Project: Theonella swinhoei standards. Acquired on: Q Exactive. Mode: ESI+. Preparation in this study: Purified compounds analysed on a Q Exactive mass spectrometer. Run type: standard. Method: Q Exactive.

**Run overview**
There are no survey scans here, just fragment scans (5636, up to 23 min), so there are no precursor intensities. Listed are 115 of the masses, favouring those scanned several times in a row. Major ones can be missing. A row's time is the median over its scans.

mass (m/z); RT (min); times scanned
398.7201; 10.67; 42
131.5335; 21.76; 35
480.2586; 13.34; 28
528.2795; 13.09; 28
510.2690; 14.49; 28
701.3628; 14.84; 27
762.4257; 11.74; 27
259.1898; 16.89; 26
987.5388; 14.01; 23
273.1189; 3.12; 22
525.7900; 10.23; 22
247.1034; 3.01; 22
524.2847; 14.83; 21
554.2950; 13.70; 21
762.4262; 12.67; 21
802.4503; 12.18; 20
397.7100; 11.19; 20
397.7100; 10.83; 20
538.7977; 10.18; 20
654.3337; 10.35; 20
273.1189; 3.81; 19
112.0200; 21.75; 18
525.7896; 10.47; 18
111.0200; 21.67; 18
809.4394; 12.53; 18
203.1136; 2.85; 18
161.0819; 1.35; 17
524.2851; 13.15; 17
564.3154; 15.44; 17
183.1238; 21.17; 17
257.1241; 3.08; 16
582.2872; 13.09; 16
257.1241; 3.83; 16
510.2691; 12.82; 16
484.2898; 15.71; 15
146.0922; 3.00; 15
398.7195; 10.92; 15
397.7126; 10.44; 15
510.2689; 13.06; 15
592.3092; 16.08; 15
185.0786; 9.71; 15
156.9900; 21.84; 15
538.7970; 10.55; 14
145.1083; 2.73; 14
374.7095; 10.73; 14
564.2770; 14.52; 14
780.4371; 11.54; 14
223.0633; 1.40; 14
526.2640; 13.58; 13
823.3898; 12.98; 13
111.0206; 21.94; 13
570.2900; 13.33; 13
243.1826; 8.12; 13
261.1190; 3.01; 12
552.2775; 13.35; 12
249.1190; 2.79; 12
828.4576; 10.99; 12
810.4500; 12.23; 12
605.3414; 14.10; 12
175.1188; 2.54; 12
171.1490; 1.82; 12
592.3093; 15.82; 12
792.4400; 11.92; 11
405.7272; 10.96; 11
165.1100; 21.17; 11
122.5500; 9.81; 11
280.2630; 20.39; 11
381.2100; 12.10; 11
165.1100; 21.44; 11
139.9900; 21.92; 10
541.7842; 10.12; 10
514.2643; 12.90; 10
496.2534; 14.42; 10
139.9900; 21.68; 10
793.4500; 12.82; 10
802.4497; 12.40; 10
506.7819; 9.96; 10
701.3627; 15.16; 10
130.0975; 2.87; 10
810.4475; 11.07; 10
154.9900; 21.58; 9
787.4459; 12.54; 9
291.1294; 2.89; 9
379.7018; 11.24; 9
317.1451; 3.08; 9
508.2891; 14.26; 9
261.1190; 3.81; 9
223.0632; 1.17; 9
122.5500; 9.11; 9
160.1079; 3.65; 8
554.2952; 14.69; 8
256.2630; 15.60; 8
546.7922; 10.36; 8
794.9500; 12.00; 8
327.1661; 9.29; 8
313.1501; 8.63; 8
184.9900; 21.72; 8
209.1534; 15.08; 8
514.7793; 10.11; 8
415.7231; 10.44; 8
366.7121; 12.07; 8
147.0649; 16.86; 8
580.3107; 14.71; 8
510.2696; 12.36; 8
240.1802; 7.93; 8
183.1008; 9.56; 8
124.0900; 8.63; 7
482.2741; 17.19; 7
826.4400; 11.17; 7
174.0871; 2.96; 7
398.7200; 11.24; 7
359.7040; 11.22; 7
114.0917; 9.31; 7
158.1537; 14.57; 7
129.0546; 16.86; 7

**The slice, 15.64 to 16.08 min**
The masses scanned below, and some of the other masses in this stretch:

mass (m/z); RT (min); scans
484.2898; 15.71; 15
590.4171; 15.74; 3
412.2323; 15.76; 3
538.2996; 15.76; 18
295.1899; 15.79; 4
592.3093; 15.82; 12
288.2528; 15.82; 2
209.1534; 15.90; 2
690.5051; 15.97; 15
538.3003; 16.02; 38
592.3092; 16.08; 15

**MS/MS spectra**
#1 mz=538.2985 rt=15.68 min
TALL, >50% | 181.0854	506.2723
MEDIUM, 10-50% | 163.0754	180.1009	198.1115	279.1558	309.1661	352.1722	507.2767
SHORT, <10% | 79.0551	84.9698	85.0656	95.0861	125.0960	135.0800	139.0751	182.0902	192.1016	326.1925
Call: Ion formula probably C28H44NO9+. This scan alone may not settle the call.

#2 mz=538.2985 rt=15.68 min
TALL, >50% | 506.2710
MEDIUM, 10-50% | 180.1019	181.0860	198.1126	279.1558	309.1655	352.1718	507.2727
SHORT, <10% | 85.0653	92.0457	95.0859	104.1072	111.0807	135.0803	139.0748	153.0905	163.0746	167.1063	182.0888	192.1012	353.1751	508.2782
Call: Composition C28H44NO9+; not identified further. This scan alone may not settle the call.

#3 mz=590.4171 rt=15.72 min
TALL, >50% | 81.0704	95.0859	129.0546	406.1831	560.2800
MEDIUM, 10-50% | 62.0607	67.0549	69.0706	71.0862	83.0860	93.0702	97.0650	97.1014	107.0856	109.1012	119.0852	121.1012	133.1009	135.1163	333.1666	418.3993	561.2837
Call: Ion formula probably C31H61NO7P+.
Peaks: 135.1163 C10H15+; 133.1009 C10H13+; 129.0546 C6H9O3+; 121.1012 C9H13+; 119.0852 C9H11+; 109.1012 C8H13+; 107.0856 C8H11+; 97.1014 C7H13+; 97.0650 C6H9O+; 95.0859 C7H11+; 93.0702 C7H9+; 83.0860 C6H11+; 81.0704 C6H9+; 71.0862 C5H11+; 69.0706 C5H9+; 67.0549 C5H7+; 62.0607 C2H8NO+

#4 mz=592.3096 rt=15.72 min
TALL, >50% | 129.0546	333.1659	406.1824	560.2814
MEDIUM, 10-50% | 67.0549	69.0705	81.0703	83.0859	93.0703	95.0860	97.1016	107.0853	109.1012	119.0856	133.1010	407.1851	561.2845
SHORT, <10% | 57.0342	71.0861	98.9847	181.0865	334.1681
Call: Ion formula probably C29H47NNaO10+.
Peaks: 181.0865 C10H13O3+; 133.1010 C10H13+; 129.0546 C6H9O3+; 119.0856 C9H11+; 109.1012 C8H13+; 107.0853 C8H11+; 97.1016 C7H13+; 95.0860 C7H11+; 93.0703 C7H9+; 83.0859 C6H11+; 81.0703 C6H9+; 71.0861 C5H11+; 69.0705 C5H9+; 67.0549 C5H7+; 57.0342 C3H5O+

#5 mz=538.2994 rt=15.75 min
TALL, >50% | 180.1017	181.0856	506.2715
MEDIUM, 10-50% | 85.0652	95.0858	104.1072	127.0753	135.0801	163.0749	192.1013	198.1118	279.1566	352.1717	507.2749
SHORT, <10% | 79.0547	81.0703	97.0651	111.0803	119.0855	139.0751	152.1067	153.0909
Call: Composition C28H44NO9+; not identified further. Likely class: Pyranodioxins.
Peaks: 181.0856 C10H13O3+; 180.1017 C10H14NO2+; 163.0749 C10H11O2+; 153.0909 C9H13O2+; 152.1067 C9H14NO+; 139.0751 C8H11O2+; 135.0801 C9H11O+; 127.0753 C7H11O2+; 119.0855 C9H11+; 111.0803 C7H11O+; 104.1072 C5H14NO+; 97.0651 C6H9O+; 95.0858 C7H11+; 85.0652 C5H9O+; 81.0703 C6H9+; 79.0547 C6H7+

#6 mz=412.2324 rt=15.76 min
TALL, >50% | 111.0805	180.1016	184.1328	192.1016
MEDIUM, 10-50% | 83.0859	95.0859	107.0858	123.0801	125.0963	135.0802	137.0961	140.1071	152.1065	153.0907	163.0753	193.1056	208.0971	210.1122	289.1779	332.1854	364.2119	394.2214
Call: Composition C21H34NO7+; not identified further.
Peaks: 364.2119 C20H30NO5+ (CH4O2 lost); 332.1854 C19H26NO4+; 210.1122 C11H16NO3+; 208.0971 C11H14NO3+; 192.1016 C11H14NO2+; 184.1328 C10H18NO2+; 180.1016 C10H14NO2+; 163.0753 C10H11O2+; 153.0907 C9H13O2+; 152.1065 C9H14NO+; 140.1071 C8H14NO+; 137.0961 C9H13O+; 135.0802 C9H11O+; 125.0963 C8H13O+; 123.0801 C8H11O+; 111.0805 C7H11O+; 107.0858 C8H11+; 95.0859 C7H11+; 83.0859 C6H11+

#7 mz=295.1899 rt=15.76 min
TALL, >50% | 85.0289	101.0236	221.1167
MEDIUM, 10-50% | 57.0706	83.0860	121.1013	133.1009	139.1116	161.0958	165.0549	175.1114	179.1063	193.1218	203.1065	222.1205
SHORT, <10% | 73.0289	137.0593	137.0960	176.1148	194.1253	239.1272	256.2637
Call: Ion C17H27O4+, likely [M+H]+ of C17H26O4; structure open.
Peaks: 179.1063 C11H15O2+; 175.1114 C12H15O+; 165.0549 C9H9O3+; 161.0958 C11H13O+; 139.1116 C9H15O+; 137.0593 C8H9O2+; 133.1009 C10H13+; 121.1013 C9H13+; 101.0236 C4H5O3+; 85.0289 C4H5O2+; 83.0860 C6H11+; 73.0289 C3H5O2+; 57.0706 C4H9+

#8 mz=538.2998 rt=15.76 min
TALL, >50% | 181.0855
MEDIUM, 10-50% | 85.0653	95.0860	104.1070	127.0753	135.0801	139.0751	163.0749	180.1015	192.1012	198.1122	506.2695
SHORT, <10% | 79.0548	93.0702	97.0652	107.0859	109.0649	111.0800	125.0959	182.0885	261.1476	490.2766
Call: Composition C28H44NO9+; not identified further. Likely class: Pyranodioxins.
Peaks: 198.1122 C10H16NO3+; 181.0855 C10H13O3+; 180.1015 C10H14NO2+; 163.0749 C10H11O2+; 139.0751 C8H11O2+; 135.0801 C9H11O+; 127.0753 C7H11O2+; 125.0959 C8H13O+; 111.0800 C7H11O+; 109.0649 C7H9O+; 107.0859 C8H11+; 104.1070 C5H14NO+; 97.0652 C6H9O+; 95.0860 C7H11+; 93.0702 C7H9+; 85.0653 C5H9O+; 79.0548 C6H7+

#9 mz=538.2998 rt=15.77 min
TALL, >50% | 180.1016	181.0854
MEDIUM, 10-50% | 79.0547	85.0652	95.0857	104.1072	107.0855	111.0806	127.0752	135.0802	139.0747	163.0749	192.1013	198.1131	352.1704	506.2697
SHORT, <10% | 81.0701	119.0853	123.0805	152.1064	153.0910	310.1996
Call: Composition C28H44NO9+; not identified further.
Peaks: 198.1131 C10H16NO3+; 181.0854 C10H13O3+; 180.1016 C10H14NO2+; 163.0749 C10H11O2+; 153.0910 C9H13O2+; 135.0802 C9H11O+; 127.0752 C7H11O2+; 123.0805 C8H11O+; 119.0853 C9H11+; 111.0806 C7H11O+; 107.0855 C8H11+; 104.1072 C5H14NO+; 95.0857 C7H11+; 85.0652 C5H9O+; 81.0701 C6H9+; 79.0547 C6H7+

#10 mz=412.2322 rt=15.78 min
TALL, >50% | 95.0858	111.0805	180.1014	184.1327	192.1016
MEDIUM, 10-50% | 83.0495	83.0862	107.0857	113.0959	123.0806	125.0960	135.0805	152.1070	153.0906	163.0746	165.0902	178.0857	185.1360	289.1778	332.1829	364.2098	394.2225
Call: Ion C21H34NO7+, likely [M+H]+ of C21H33NO7; structure open.
Peaks: 394.2225 C21H32NO6+ (H2O lost); 192.1016 C11H14NO2+; 184.1327 C10H18NO2+; 180.1014 C10H14NO2+; 153.0906 C9H13O2+; 152.1070 C9H14NO+; 135.0805 C9H11O+; 125.0960 C8H13O+; 123.0806 C8H11O+; 113.0959 C7H13O+; 111.0805 C7H11O+; 107.0857 C8H11+; 95.0858 C7H11+; 83.0862 C6H11+; 83.0495 C5H7O+

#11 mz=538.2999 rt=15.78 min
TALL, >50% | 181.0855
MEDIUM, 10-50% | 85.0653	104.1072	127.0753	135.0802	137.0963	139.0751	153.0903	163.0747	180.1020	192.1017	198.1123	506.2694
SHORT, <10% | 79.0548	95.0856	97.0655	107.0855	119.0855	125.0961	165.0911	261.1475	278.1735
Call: Composition C28H44NO9+; not identified further. Likely class: Pyranodioxins.
Peaks: 198.1123 C10H16NO3+; 192.1017 C11H14NO2+; 181.0855 C10H13O3+; 180.1020 C10H14NO2+; 165.0911 C10H13O2+; 139.0751 C8H11O2+; 137.0963 C9H13O+; 135.0802 C9H11O+; 127.0753 C7H11O2+; 125.0961 C8H13O+; 119.0855 C9H11+; 107.0855 C8H11+; 104.1072 C5H14NO+; 97.0655 C6H9O+; 95.0856 C7H11+; 85.0653 C5H9O+; 79.0548 C6H7+

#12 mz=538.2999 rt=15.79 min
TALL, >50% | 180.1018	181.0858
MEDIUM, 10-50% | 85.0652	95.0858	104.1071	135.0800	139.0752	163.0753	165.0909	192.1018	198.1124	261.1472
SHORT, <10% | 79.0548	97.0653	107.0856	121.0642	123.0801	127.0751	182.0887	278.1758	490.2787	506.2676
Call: Composition C28H44NO9+; not identified further.
Peaks: 278.1758 C16H24NO3+; 198.1124 C10H16NO3+; 192.1018 C11H14NO2+; 181.0858 C10H13O3+; 180.1018 C10H14NO2+; 165.0909 C10H13O2+; 163.0753 C10H11O2+; 139.0752 C8H11O2+; 135.0800 C9H11O+; 127.0751 C7H11O2+; 123.0801 C8H11O+; 121.0642 C8H9O+; 107.0856 C8H11+; 104.1071 C5H14NO+; 97.0653 C6H9O+; 95.0858 C7H11+; 85.0652 C5H9O+; 79.0548 C6H7+

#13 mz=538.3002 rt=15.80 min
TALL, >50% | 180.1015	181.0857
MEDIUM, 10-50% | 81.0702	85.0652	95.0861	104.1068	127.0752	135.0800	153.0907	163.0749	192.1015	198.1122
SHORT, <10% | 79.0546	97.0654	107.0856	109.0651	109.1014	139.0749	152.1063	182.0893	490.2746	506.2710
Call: Composition C28H44NO9+; not identified further.
Peaks: 198.1122 C10H16NO3+; 192.1015 C11H14NO2+; 181.0857 C10H13O3+; 180.1015 C10H14NO2+; 163.0749 C10H11O2+; 153.0907 C9H13O2+; 139.0749 C8H11O2+; 135.0800 C9H11O+; 127.0752 C7H11O2+; 109.1014 C8H13+; 109.0651 C7H9O+; 107.0856 C8H11+; 104.1068 C5H14NO+; 97.0654 C6H9O+; 95.0861 C7H11+; 85.0652 C5H9O+; 81.0702 C6H9+; 79.0546 C6H7+

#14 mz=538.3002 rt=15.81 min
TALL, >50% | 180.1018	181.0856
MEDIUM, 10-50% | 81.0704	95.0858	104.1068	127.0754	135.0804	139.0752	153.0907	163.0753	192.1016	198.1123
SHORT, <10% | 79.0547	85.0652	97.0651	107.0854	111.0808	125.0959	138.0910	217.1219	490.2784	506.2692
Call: Composition C28H44NO9+; not identified further. Likely class: Pyranodioxins.
Peaks: 217.1219 C14H17O2+; 198.1123 C10H16NO3+; 192.1016 C11H14NO2+; 181.0856 C10H13O3+; 180.1018 C10H14NO2+; 163.0753 C10H11O2+; 153.0907 C9H13O2+; 139.0752 C8H11O2+; 138.0910 C8H12NO+; 135.0804 C9H11O+; 127.0754 C7H11O2+; 125.0959 C8H13O+; 111.0808 C7H11O+; 107.0854 C8H11+; 104.1068 C5H14NO+; 97.0651 C6H9O+; 95.0858 C7H11+; 85.0652 C5H9O+; 81.0704 C6H9+; 79.0547 C6H7+

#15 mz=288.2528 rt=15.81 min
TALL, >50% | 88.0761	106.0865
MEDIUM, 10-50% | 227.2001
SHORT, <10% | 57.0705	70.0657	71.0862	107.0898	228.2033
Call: [M+H]+, C16H33NO3, N(CCO)(CCO)C(=O)CCCCCCCCCCC, Lauryl diethanolamide [level 2] Chain, branch and double-bond positions are not determined. Compound class: Lipids and lipid-like molecules / Fatty Acyls.
Peaks: 227.2001 C14H27O2+ (C2H7NO lost); 106.0865 C4H12NO2+; 88.0761 C4H10NO+; 71.0862 C5H11+; 70.0657 C4H8N+; 57.0705 C4H9+

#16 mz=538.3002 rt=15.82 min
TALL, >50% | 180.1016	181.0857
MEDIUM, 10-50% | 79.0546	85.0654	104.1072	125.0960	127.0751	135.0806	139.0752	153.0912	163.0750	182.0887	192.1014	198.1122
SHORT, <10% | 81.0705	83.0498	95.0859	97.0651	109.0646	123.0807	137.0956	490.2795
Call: Composition C28H44NO9+; not identified further. Likely class: Pyranodioxins.
Peaks: 490.2795 C27H40NO7+ (CH4O2 lost); 198.1122 C10H16NO3+; 181.0857 C10H13O3+; 180.1016 C10H14NO2+; 163.0750 C10H11O2+; 153.0912 C9H13O2+; 139.0752 C8H11O2+; 137.0956 C9H13O+; 135.0806 C9H11O+; 127.0751 C7H11O2+; 125.0960 C8H13O+; 123.0807 C8H11O+; 109.0646 C7H9O+; 104.1072 C5H14NO+; 97.0651 C6H9O+; 95.0859 C7H11+; 85.0654 C5H9O+; 83.0498 C5H7O+; 81.0705 C6H9+; 79.0546 C6H7+

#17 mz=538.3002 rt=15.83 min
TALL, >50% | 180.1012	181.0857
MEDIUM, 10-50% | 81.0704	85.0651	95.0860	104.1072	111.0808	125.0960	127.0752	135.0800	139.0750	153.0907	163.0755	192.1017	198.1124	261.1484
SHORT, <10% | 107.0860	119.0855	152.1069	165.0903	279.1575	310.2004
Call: Composition C28H44NO9+; not identified further.
Peaks: 261.1484 C16H21O3+; 198.1124 C10H16NO3+; 192.1017 C11H14NO2+; 181.0857 C10H13O3+; 163.0755 C10H11O2+; 153.0907 C9H13O2+; 152.1069 C9H14NO+; 139.0750 C8H11O2+; 135.0800 C9H11O+; 127.0752 C7H11O2+; 125.0960 C8H13O+; 119.0855 C9H11+; 111.0808 C7H11O+; 107.0860 C8H11+; 104.1072 C5H14NO+; 95.0860 C7H11+; 85.0651 C5H9O+; 81.0704 C6H9+

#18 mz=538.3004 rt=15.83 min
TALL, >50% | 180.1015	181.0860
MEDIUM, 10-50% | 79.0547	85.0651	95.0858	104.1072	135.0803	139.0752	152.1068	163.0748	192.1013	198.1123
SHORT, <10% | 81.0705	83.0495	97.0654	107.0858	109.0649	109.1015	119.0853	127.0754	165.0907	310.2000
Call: Composition C28H44NO9+; not identified further. Likely class: Pyranodioxins.
Peaks: 198.1123 C10H16NO3+; 181.0860 C10H13O3+; 180.1015 C10H14NO2+; 165.0907 C10H13O2+; 152.1068 C9H14NO+; 139.0752 C8H11O2+; 135.0803 C9H11O+; 127.0754 C7H11O2+; 119.0853 C9H11+; 109.1015 C8H13+; 109.0649 C7H9O+; 107.0858 C8H11+; 104.1072 C5H14NO+; 97.0654 C6H9O+; 95.0858 C7H11+; 85.0651 C5H9O+; 83.0495 C5H7O+; 81.0705 C6H9+; 79.0547 C6H7+

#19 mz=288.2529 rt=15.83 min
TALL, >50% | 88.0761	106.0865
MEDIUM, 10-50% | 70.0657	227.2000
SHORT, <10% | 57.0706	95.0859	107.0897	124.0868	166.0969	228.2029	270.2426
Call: Lauryl diethanolamide, C16H33NO3, [M+H]+, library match (level 2). SMILES CCCCCCCCCCCC(=O)N(CCO)CCO Branching and double-bond position are not determined by this spectrum. Class: Lipids and lipid-like molecules / Fatty Acyls.
Peaks: 270.2426 C16H32NO2+ (H2O lost); 106.0865 C4H12NO2+; 95.0859 C7H11+; 88.0761 C4H10NO+; 70.0657 C4H8N+; 57.0706 C4H9+

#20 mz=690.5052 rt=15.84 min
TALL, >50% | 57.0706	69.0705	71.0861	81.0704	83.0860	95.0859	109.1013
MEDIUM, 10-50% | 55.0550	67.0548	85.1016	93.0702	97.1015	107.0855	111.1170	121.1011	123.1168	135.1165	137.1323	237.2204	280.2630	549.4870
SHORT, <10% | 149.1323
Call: [M+H]+ of PE 32:1, C37H72NO8P.
Peaks: 549.4870 C35H65O4+; 280.2630 C18H34NO+; 149.1323 C11H17+; 137.1323 C10H17+; 135.1165 C10H15+; 123.1168 C9H15+; 121.1011 C9H13+; 111.1170 C8H15+; 109.1013 C8H13+; 107.0855 C8H11+; 97.1015 C7H13+; 95.0859 C7H11+; 93.0702 C7H9+; 85.1016 C6H13+; 83.0860 C6H11+; 81.0704 C6H9+; 71.0861 C5H11+; 69.0705 C5H9+; 67.0548 C5H7+; 57.0706 C4H9+; 55.0550 C4H7+

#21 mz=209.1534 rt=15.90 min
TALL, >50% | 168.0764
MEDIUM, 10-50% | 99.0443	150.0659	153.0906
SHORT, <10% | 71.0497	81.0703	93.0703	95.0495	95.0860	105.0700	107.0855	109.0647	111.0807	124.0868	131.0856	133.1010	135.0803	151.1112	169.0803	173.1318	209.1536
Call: Ion formula probably C13H21O2+. Some main peaks are unassigned, so the spectrum may be mixed.

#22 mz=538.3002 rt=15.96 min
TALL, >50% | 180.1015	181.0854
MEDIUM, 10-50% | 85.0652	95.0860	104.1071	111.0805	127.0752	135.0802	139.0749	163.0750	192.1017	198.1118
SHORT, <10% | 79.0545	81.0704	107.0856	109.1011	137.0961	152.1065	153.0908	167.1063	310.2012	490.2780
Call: Composition C28H44NO9+; not identified further. Likely class: Pyranodioxins.
Peaks: 310.2012 C17H28NO4+; 192.1017 C11H14NO2+; 180.1015 C10H14NO2+; 167.1063 C10H15O2+; 163.0750 C10H11O2+; 153.0908 C9H13O2+; 152.1065 C9H14NO+; 139.0749 C8H11O2+; 137.0961 C9H13O+; 135.0802 C9H11O+; 127.0752 C7H11O2+; 111.0805 C7H11O+; 109.1011 C8H13+; 107.0856 C8H11+; 104.1071 C5H14NO+; 95.0860 C7H11+; 85.0652 C5H9O+; 81.0704 C6H9+; 79.0545 C6H7+

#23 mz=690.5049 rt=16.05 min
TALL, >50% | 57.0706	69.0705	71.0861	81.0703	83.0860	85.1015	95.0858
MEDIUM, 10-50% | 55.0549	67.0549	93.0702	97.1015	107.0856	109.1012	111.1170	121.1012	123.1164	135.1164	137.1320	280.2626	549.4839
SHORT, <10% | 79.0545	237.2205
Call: Composition C37H73NO8P+; not identified further. Likely class: Glycerophospholipids.
Peaks: 137.1320 C10H17+; 135.1164 C10H15+; 123.1164 C9H15+; 121.1012 C9H13+; 111.1170 C8H15+; 109.1012 C8H13+; 107.0856 C8H11+; 97.1015 C7H13+; 95.0858 C7H11+; 93.0702 C7H9+; 85.1015 C6H13+; 83.0860 C6H11+; 81.0703 C6H9+; 79.0545 C6H7+; 71.0861 C5H11+; 69.0705 C5H9+; 67.0549 C5H7+; 57.0706 C4H9+; 55.0549 C4H7+

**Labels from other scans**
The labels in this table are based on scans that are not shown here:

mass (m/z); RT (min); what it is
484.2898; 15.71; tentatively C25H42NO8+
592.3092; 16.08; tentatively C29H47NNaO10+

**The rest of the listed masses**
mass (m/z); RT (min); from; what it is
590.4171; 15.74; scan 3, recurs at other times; tentatively C31H61NO7P+ (perhaps background, or a peak's tail)
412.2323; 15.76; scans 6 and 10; probably C21H33NO7 [M+H]+
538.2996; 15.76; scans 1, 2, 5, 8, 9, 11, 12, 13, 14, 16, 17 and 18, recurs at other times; tentatively C28H44NO9+ (perhaps background, or a peak's tail)
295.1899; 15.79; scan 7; probably C17H26O4 [M+H]+
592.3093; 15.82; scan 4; tentatively C29H47NNaO10+
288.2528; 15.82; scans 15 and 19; putatively Lauryl diethanolamide or an isomer, C16H33NO3 [M+H]+, usually a lab contaminant
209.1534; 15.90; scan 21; tentatively C13H21O2+ (the spectrum may be mixed)
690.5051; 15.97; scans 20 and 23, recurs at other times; PE 32:1, C37H72NO8P [M+H]+ (perhaps background, or a peak's tail)
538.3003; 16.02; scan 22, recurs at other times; C28H44NO9+ (perhaps background, or a peak's tail)